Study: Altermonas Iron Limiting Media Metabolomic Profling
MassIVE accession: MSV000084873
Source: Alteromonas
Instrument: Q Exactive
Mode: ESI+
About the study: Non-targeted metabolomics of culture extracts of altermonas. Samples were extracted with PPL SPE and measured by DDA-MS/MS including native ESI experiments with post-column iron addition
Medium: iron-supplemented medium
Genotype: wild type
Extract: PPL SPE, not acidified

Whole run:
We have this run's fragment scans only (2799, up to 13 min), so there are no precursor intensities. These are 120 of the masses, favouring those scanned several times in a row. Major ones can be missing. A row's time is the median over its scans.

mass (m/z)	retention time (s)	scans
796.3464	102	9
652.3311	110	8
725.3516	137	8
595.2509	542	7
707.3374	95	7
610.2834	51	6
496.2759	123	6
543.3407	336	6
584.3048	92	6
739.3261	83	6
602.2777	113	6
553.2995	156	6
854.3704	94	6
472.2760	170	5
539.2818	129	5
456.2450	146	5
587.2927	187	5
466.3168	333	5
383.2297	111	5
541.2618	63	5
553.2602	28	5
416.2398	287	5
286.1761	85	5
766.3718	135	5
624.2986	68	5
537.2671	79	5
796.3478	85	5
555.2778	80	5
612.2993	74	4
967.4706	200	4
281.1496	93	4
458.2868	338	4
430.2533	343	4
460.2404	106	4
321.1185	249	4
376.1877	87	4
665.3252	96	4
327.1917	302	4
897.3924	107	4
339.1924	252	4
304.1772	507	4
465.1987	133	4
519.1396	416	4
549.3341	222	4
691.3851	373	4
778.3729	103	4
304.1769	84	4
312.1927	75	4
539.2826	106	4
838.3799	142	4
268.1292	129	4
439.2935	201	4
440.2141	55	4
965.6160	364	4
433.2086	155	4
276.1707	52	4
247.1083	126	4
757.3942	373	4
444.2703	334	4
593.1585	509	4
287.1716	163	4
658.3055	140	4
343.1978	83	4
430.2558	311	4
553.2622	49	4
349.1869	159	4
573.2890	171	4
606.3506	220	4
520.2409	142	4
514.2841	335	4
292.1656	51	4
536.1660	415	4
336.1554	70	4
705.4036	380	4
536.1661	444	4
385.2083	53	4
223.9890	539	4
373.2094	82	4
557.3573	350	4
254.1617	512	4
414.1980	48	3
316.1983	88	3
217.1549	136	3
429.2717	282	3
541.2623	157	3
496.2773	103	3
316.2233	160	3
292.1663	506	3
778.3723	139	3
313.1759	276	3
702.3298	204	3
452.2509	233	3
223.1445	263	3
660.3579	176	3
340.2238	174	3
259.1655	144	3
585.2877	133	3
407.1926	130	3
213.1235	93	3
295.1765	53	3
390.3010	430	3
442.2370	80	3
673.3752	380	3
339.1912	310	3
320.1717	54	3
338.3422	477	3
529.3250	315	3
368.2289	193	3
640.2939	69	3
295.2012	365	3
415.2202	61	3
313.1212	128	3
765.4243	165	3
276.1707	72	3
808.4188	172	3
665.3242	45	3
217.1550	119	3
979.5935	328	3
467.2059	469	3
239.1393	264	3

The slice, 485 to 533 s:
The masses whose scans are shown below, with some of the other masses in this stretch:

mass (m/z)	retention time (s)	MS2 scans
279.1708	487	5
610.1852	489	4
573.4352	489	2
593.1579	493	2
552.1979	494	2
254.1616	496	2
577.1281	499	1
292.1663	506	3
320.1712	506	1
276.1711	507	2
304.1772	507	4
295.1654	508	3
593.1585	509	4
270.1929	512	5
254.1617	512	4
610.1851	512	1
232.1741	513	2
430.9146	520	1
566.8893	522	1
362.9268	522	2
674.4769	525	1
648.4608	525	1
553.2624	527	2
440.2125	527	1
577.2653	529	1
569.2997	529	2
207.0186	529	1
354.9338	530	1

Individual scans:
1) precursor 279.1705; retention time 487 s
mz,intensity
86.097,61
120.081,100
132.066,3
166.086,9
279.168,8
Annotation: Tentatively H-Phe-Leu-OH, CC(C)CC(NC(=O)C(N)Cc1ccccc1)C(=O)O or a related isomer (C15H22N2O3, [M+H]+). Confidence 0.54.
Annotated peaks:
- 86.097: C5H12N+
- 120.081: C8H10N+
- 166.086: C9H12NO2+
- 279.168: C15H23N2O3+ precursor

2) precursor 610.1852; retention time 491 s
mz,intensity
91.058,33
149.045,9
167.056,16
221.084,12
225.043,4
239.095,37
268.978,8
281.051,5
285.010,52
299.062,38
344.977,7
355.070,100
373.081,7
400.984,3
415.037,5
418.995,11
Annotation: Likely siloxane background ion. Confidence 0.95.

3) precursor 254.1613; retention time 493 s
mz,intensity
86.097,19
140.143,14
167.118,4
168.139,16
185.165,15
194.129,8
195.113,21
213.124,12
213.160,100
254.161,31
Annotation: Tentative composition C11H20N5O2+.

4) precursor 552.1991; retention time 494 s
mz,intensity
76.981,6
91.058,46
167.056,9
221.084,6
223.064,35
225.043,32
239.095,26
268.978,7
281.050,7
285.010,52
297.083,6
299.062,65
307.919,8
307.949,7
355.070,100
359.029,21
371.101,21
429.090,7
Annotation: Likely siloxane background ion. Confidence 0.95.

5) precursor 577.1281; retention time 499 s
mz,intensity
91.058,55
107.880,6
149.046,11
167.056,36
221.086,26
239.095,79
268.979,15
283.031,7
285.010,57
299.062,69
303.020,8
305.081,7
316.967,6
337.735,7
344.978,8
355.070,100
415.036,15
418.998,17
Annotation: Likely siloxane background ion. Confidence 0.95.

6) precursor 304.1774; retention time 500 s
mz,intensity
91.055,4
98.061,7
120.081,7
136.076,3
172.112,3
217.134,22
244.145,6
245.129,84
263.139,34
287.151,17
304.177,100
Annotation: Tentatively N=C(N)NCCCC1NC(=O)C(Cc2ccccc2)NC1=O or a related isomer (C15H21N5O2, [M+H]+). Confidence 0.52. Likely class: Carboxylic acids and derivatives.
Annotated peaks:
- 91.055: C7H7+
- 98.061: C5H8NO+
- 120.081: C8H10N+
- 217.134: C13H17N2O+ loss of C2H5N3O
- 244.145: C14H18N3O+ loss of CH4N2O
- 245.129: C14H17N2O2+ loss of CH5N3
- 263.139: C12H17N5O2+•
- 287.151: C15H19N4O2+ loss of NH3
- 304.177: C15H22N5O2+ precursor
Chance of each structure for C15H21N5O2 [M+H]+:
- N=C(N)NCCCC1NC(=O)C(Cc2ccccc2)NC1=O (0.42)
- something else (0.58)

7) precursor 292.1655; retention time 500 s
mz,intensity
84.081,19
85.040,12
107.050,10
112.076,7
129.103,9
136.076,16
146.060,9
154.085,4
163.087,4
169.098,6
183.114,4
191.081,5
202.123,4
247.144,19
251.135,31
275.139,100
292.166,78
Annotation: Ion formula C15H22N3O3+; adduct and structure open. Confidence 0.99.
Annotated peaks:
- 84.081: C5H10N+
- 85.040: C3H5N2O+
- 107.050: C7H7O+
- 112.076: C6H10NO+
- 129.103: C6H13N2O+
- 136.076: C8H10NO+
- 146.060: C9H8NO+
- 169.098: C8H13N2O2+
- 183.114: C9H15N2O2+
- 191.081: C10H11N2O2+
- 202.123: C13H16NO+ loss of C2H6N2O2
- 247.144: C14H19N2O2+ loss of CH3NO
- 275.139: C15H19N2O3+ loss of NH3
- 292.166: C15H22N3O3+ precursor

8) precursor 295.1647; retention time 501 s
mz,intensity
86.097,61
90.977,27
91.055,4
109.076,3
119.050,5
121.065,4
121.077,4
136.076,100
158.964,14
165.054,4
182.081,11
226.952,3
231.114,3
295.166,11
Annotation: [M+H]+ of C15H22N2O4; probably Ile-Tyr, CCC(C)C(N)C(=O)NC(Cc1ccc(O)cc1)C(=O)O or a near isomer. Confidence 0.73. Likely class: Carboxylic acids and derivatives.
Annotated peaks:
- 86.097: C5H12N+
- 119.050: C8H7O+
- 121.077: C7H9N2+
- 136.076: C8H10NO+
- 165.054: C9H9O3+
- 182.081: C9H12NO3+
- 295.166: C15H23N2O4+ precursor

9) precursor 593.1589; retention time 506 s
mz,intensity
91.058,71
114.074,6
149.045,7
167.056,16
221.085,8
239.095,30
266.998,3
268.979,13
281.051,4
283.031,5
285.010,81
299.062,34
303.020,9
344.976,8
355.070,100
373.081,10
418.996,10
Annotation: Likely siloxane background ion. Confidence 0.95.

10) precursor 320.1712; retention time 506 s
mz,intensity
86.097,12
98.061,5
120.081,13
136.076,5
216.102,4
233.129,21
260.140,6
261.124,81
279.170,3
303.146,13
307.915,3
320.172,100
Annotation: Ion C15H22N5O3+, likely [M+H]+ of C15H21N5O3; structure open. Confidence 0.95.
Annotated peaks:
- 86.097: C5H12N+
- 98.061: C5H8NO+
- 120.081: C8H10N+
- 136.076: C8H10NO+
- 216.102: C13H14NO2+
- 233.129: C13H17N2O2+ loss of C2H5N3O
- 260.140: C14H18N3O2+ loss of CH4N2O
- 261.124: C14H17N2O3+ loss of CH5N3
- 303.146: C15H19N4O3+ loss of NH3
- 320.172: C15H22N5O3+ precursor
Chance of each structure for C15H21N5O3 [M+H]+:
- N=C(N)NCCCC1NC(=O)C(Cc2ccc(O)cc2)NC1=O (0.45)
- something else (0.55)

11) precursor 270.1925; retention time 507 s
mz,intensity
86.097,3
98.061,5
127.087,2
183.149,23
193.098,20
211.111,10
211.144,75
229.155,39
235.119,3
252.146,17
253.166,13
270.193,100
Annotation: Tentative composition C12H24N5O2+. Confidence 0.61.
Annotated peaks:
- 98.061: C5H8NO+
- 183.149: C10H19N2O+ loss of C2H5N3O
- 211.144: C11H19N2O2+ loss of CH5N3
- 253.166: C12H21N4O2+ loss of NH3
- 270.193: C12H24N5O2+ precursor
Chance of each structure for C12H23N5O2 [M+H]+:
- cyclo(L-Leu-Arg), CC(C)CC1NC(=O)C(CCCNC(=N)N)NC1=O (0.27)
- CCC(C)C1NC(=O)C(CCCNC(=N)N)NC1=O (in silico) (0.03)
- something else (0.70)

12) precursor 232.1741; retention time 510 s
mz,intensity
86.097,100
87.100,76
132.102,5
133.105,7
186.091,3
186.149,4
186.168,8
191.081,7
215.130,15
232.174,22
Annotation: Small ions: 86.097 C5H12N+. Possible markers: 86.097 (leucine or isoleucine immonium). Formula: undetermined. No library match.

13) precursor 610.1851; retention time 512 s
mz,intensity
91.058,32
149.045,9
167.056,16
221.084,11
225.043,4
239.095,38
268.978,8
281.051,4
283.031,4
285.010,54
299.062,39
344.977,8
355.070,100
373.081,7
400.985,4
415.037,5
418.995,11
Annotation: Likely siloxane background ion. Confidence 0.95.

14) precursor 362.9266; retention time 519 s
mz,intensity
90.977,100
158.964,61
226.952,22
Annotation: Likely salt cluster ion. Confidence 0.80.

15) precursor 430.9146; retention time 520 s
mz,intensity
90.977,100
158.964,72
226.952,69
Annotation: Likely salt cluster ion. Confidence 0.84.

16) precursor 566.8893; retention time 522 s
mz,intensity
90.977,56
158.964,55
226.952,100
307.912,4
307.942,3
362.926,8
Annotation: Likely salt cluster ion. Confidence 0.80.

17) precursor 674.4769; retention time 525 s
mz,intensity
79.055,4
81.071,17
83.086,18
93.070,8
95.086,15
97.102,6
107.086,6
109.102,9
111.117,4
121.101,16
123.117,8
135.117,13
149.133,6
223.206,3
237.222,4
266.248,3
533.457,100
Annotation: Lipid: PE 31:2 (C36H68NO8P, [M+H]+). Only the total of carbons and double bonds is known.
Annotated peaks:
- 81.071: C6H9+
- 83.086: C6H11+
- 93.070: C7H9+
- 95.086: C7H11+
- 97.102: C7H13+
- 107.086: C8H11+
- 109.102: C8H13+
- 121.101: C9H13+
- 123.117: C9H15+
- 135.117: C10H15+
- 149.133: C11H17+
- 533.457: C34H61O4+

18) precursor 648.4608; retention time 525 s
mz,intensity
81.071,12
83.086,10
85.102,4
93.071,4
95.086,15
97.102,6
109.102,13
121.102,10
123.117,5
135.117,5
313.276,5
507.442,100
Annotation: Level 3: PE 29:1 | C34H66NO8P | [M+H]+.
Annotated peaks:
- 81.071: C6H9+
- 83.086: C6H11+
- 95.086: C7H11+
- 97.102: C7H13+
- 109.102: C8H13+
- 121.102: C9H13+
- 123.117: C9H15+
- 135.117: C10H15+
- 313.276: C19H37O3+
- 507.442: C32H59O4+

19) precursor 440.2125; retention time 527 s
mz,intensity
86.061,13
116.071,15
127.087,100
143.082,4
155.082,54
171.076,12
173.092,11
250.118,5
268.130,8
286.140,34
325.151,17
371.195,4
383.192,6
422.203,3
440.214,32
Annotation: [M+H]+ of C19H29N5O7; probably NCC(=O)N1CCCC1C(=O)N1CC(O)CC1C(=O)NCC(=O)N1CCCC1C(=O)O or a near isomer. Confidence 0.72.
Annotated peaks:
- 86.061: C4H8NO+
- 116.071: C5H10NO2+
- 127.087: C6H11N2O+
- 143.082: C6H11N2O2+
- 155.082: C7H11N2O2+
- 171.076: C7H11N2O3+
- 173.092: C7H13N2O3+
- 250.118: C12H16N3O3+
- 268.130: C12H18N3O4+
- 286.140: C12H20N3O5+
- 325.151: C14H21N4O5+
- 383.192: C17H27N4O6+ loss of C2H3NO
- 440.214: C19H30N5O7+ precursor

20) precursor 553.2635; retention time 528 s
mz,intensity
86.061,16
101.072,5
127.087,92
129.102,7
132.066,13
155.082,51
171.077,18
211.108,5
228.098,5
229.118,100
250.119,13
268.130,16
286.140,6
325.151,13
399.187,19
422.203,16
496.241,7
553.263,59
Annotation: Tentatively NCC(=O)N1CCCC1C(=O)N1CC(O)CC1C(=O)NCC(=O)N1CCCC1C(=O)N1CC(O)CC1C(=O)O or a related isomer (C24H36N6O9, [M+H]+). Confidence 0.55.
Annotated peaks:
- 86.061: C4H8NO+
- 101.072: C4H9N2O+
- 127.087: C6H11N2O+
- 129.102: C6H13N2O+
- 132.066: C5H10NO3+
- 155.082: C7H11N2O2+
- 171.077: C7H11N2O3+
- 211.108: C10H15N2O3+
- 228.098: C9H14N3O4+
- 229.118: C10H17N2O4+
- 250.119: C12H16N3O3+
- 268.130: C12H18N3O4+
- 286.140: C12H20N3O5+
- 399.187: C17H27N4O7+
- 422.203: C19H28N5O6+
- 496.241: C22H34N5O8+ loss of C2H3NO
- 553.263: C24H37N6O9+ precursor

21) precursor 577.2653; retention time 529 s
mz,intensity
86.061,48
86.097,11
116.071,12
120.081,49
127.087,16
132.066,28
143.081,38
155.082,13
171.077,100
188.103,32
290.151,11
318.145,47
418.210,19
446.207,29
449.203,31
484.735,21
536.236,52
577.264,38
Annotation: Ion formula C26H37N6O9+; adduct and structure open. Confidence 0.99.
Annotated peaks:
- 86.061: C4H8NO+
- 86.097: C5H12N+
- 116.071: C5H10NO2+
- 120.081: C8H10N+
- 127.087: C6H11N2O+
- 132.066: C5H10NO3+
- 143.081: C6H11N2O2+
- 155.082: C7H11N2O2+
- 171.077: C7H11N2O3+
- 188.103: C7H14N3O3+
- 290.151: C15H20N3O3+
- 318.145: C16H20N3O4+
- 449.203: C21H29N4O7+
- 536.236: C24H34N5O9+ loss of C2H3N
- 577.264: C26H37N6O9+ precursor

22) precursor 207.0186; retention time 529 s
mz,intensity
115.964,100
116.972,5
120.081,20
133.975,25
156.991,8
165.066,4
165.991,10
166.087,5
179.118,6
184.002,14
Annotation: Likely inorganic or metal-containing ion. A better scan would help confirm this. Confidence 0.58.

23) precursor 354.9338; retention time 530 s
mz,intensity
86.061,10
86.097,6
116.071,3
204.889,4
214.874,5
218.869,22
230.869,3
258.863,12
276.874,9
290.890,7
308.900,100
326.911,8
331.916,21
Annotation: Likely inorganic or metal-containing ion. Confidence 0.80.

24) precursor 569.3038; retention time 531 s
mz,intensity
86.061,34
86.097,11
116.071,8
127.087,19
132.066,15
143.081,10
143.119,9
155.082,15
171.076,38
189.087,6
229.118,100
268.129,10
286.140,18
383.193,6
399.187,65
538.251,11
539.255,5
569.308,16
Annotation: Small ions: 171.076 C7H11N2O3+, 155.082 C7H11N2O2+, 143.119 C7H15N2O+, 143.081 C6H11N2O2+, 132.066 C5H10NO3+, 127.087 C6H11N2O+, 116.071 C5H10NO2+, 86.097 C5H12N+, 86.061 C4H8NO+. Formula: undetermined. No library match.

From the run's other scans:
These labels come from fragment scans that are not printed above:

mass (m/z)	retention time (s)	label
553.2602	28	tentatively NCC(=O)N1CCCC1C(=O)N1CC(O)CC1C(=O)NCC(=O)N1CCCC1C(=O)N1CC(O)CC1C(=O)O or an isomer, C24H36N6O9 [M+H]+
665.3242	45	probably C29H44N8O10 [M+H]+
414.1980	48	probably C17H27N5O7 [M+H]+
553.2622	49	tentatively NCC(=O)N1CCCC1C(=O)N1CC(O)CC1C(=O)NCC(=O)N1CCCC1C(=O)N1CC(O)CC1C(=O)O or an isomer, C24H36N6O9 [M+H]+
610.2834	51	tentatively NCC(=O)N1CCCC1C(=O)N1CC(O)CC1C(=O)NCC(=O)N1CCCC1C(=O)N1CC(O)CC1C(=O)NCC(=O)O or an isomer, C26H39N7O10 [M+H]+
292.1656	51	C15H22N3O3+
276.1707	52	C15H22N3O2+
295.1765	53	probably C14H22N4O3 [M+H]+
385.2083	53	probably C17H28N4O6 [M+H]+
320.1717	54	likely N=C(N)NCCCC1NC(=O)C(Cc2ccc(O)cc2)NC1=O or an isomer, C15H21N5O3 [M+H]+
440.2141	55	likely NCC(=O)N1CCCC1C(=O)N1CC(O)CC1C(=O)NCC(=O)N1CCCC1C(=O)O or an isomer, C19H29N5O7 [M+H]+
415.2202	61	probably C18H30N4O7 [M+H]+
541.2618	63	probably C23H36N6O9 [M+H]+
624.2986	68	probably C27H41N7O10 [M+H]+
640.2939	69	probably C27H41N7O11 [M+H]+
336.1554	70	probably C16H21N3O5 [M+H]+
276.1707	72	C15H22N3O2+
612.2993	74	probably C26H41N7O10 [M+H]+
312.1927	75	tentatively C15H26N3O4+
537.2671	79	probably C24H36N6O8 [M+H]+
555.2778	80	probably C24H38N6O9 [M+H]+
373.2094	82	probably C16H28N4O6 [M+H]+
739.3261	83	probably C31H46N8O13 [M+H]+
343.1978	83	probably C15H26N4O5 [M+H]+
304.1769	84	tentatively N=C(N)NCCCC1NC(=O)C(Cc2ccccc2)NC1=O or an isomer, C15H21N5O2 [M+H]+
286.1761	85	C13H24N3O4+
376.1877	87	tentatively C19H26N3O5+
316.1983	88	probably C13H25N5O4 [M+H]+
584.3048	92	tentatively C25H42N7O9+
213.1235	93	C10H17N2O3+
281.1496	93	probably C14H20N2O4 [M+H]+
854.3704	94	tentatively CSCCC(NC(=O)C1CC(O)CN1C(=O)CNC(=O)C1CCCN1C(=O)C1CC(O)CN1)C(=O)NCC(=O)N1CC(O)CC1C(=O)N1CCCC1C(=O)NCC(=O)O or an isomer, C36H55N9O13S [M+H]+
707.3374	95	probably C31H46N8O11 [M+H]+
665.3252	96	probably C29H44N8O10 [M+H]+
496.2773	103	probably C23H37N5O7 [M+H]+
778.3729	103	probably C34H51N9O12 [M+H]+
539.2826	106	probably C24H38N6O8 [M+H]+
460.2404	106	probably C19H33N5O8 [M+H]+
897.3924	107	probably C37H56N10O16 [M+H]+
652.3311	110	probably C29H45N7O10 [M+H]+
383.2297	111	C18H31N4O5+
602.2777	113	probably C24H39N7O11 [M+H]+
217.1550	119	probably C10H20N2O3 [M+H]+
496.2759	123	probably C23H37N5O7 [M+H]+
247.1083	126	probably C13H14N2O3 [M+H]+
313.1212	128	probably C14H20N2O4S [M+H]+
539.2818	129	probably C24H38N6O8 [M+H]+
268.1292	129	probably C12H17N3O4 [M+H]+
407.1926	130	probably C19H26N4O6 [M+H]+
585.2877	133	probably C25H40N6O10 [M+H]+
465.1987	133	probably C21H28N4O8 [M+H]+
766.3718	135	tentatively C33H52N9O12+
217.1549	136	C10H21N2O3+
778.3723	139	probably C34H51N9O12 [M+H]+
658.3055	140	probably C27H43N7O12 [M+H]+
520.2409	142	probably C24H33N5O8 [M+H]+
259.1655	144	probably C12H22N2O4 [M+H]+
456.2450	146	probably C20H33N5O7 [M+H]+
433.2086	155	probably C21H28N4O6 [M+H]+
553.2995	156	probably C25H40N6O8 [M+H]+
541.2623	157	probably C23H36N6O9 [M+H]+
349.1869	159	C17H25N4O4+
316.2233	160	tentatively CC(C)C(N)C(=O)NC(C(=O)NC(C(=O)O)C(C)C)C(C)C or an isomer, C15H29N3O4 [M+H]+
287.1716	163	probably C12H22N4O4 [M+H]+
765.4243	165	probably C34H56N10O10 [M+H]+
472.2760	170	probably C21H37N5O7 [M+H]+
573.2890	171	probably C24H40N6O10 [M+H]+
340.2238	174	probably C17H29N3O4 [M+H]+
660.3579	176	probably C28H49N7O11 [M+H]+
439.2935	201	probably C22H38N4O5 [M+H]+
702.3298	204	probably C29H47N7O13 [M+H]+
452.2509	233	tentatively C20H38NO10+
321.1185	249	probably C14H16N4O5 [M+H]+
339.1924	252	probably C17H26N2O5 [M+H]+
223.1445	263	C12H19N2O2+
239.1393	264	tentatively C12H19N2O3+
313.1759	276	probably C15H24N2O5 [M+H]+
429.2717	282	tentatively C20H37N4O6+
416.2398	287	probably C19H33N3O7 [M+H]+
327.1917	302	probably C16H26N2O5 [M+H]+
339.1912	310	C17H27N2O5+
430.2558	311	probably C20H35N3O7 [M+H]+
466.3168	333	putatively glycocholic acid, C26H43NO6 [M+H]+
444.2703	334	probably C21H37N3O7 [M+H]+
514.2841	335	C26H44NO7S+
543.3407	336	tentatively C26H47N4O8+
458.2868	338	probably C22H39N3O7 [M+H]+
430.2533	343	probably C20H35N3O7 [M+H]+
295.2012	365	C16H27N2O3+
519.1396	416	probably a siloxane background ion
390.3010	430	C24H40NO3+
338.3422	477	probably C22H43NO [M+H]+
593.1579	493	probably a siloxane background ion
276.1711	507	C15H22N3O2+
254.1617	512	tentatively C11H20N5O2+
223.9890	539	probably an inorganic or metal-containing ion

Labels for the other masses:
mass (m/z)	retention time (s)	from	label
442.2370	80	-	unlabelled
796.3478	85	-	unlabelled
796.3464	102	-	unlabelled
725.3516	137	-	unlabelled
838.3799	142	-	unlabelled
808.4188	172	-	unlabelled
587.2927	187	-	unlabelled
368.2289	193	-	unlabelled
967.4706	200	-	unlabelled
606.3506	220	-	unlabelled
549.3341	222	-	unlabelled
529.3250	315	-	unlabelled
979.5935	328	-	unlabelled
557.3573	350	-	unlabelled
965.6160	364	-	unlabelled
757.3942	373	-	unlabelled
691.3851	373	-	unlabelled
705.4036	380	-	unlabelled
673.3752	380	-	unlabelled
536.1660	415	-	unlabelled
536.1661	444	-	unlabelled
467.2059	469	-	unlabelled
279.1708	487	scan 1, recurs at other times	tentatively H-Phe-Leu-OH or an isomer, C15H22N2O3 [M+H]+ (perhaps background, or a peak's tail)
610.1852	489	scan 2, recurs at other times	probably a siloxane background ion (perhaps background, or a peak's tail)
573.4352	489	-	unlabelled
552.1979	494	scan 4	probably a siloxane background ion
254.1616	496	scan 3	tentatively C11H20N5O2+
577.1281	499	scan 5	probably a siloxane background ion
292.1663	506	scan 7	C15H22N3O3+
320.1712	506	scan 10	probably C15H21N5O3 [M+H]+
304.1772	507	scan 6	tentatively N=C(N)NCCCC1NC(=O)C(Cc2ccccc2)NC1=O or an isomer, C15H21N5O2 [M+H]+
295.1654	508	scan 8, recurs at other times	likely Ile-Tyr or an isomer, C15H22N2O4 [M+H]+ (perhaps background, or a peak's tail)
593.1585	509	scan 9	probably a siloxane background ion
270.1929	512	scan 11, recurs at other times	tentatively C12H24N5O2+ (perhaps background, or a peak's tail)
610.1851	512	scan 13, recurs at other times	probably a siloxane background ion (perhaps background, or a peak's tail)
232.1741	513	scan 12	unlabelled
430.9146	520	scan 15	probably a salt cluster ion
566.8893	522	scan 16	probably a salt cluster ion
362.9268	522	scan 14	probably a salt cluster ion
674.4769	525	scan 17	PE 31:2, C36H68NO8P [M+H]+
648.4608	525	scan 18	PE 29:1, C34H66NO8P [M+H]+
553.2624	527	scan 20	tentatively NCC(=O)N1CCCC1C(=O)N1CC(O)CC1C(=O)NCC(=O)N1CCCC1C(=O)N1CC(O)CC1C(=O)O or an isomer, C24H36N6O9 [M+H]+
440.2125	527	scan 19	likely NCC(=O)N1CCCC1C(=O)N1CC(O)CC1C(=O)NCC(=O)N1CCCC1C(=O)O or an isomer, C19H29N5O7 [M+H]+
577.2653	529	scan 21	C26H37N6O9+
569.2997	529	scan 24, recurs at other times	unlabelled (perhaps background, or a peak's tail)
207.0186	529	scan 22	probably an inorganic or metal-containing ion
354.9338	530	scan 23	probably an inorganic or metal-containing ion
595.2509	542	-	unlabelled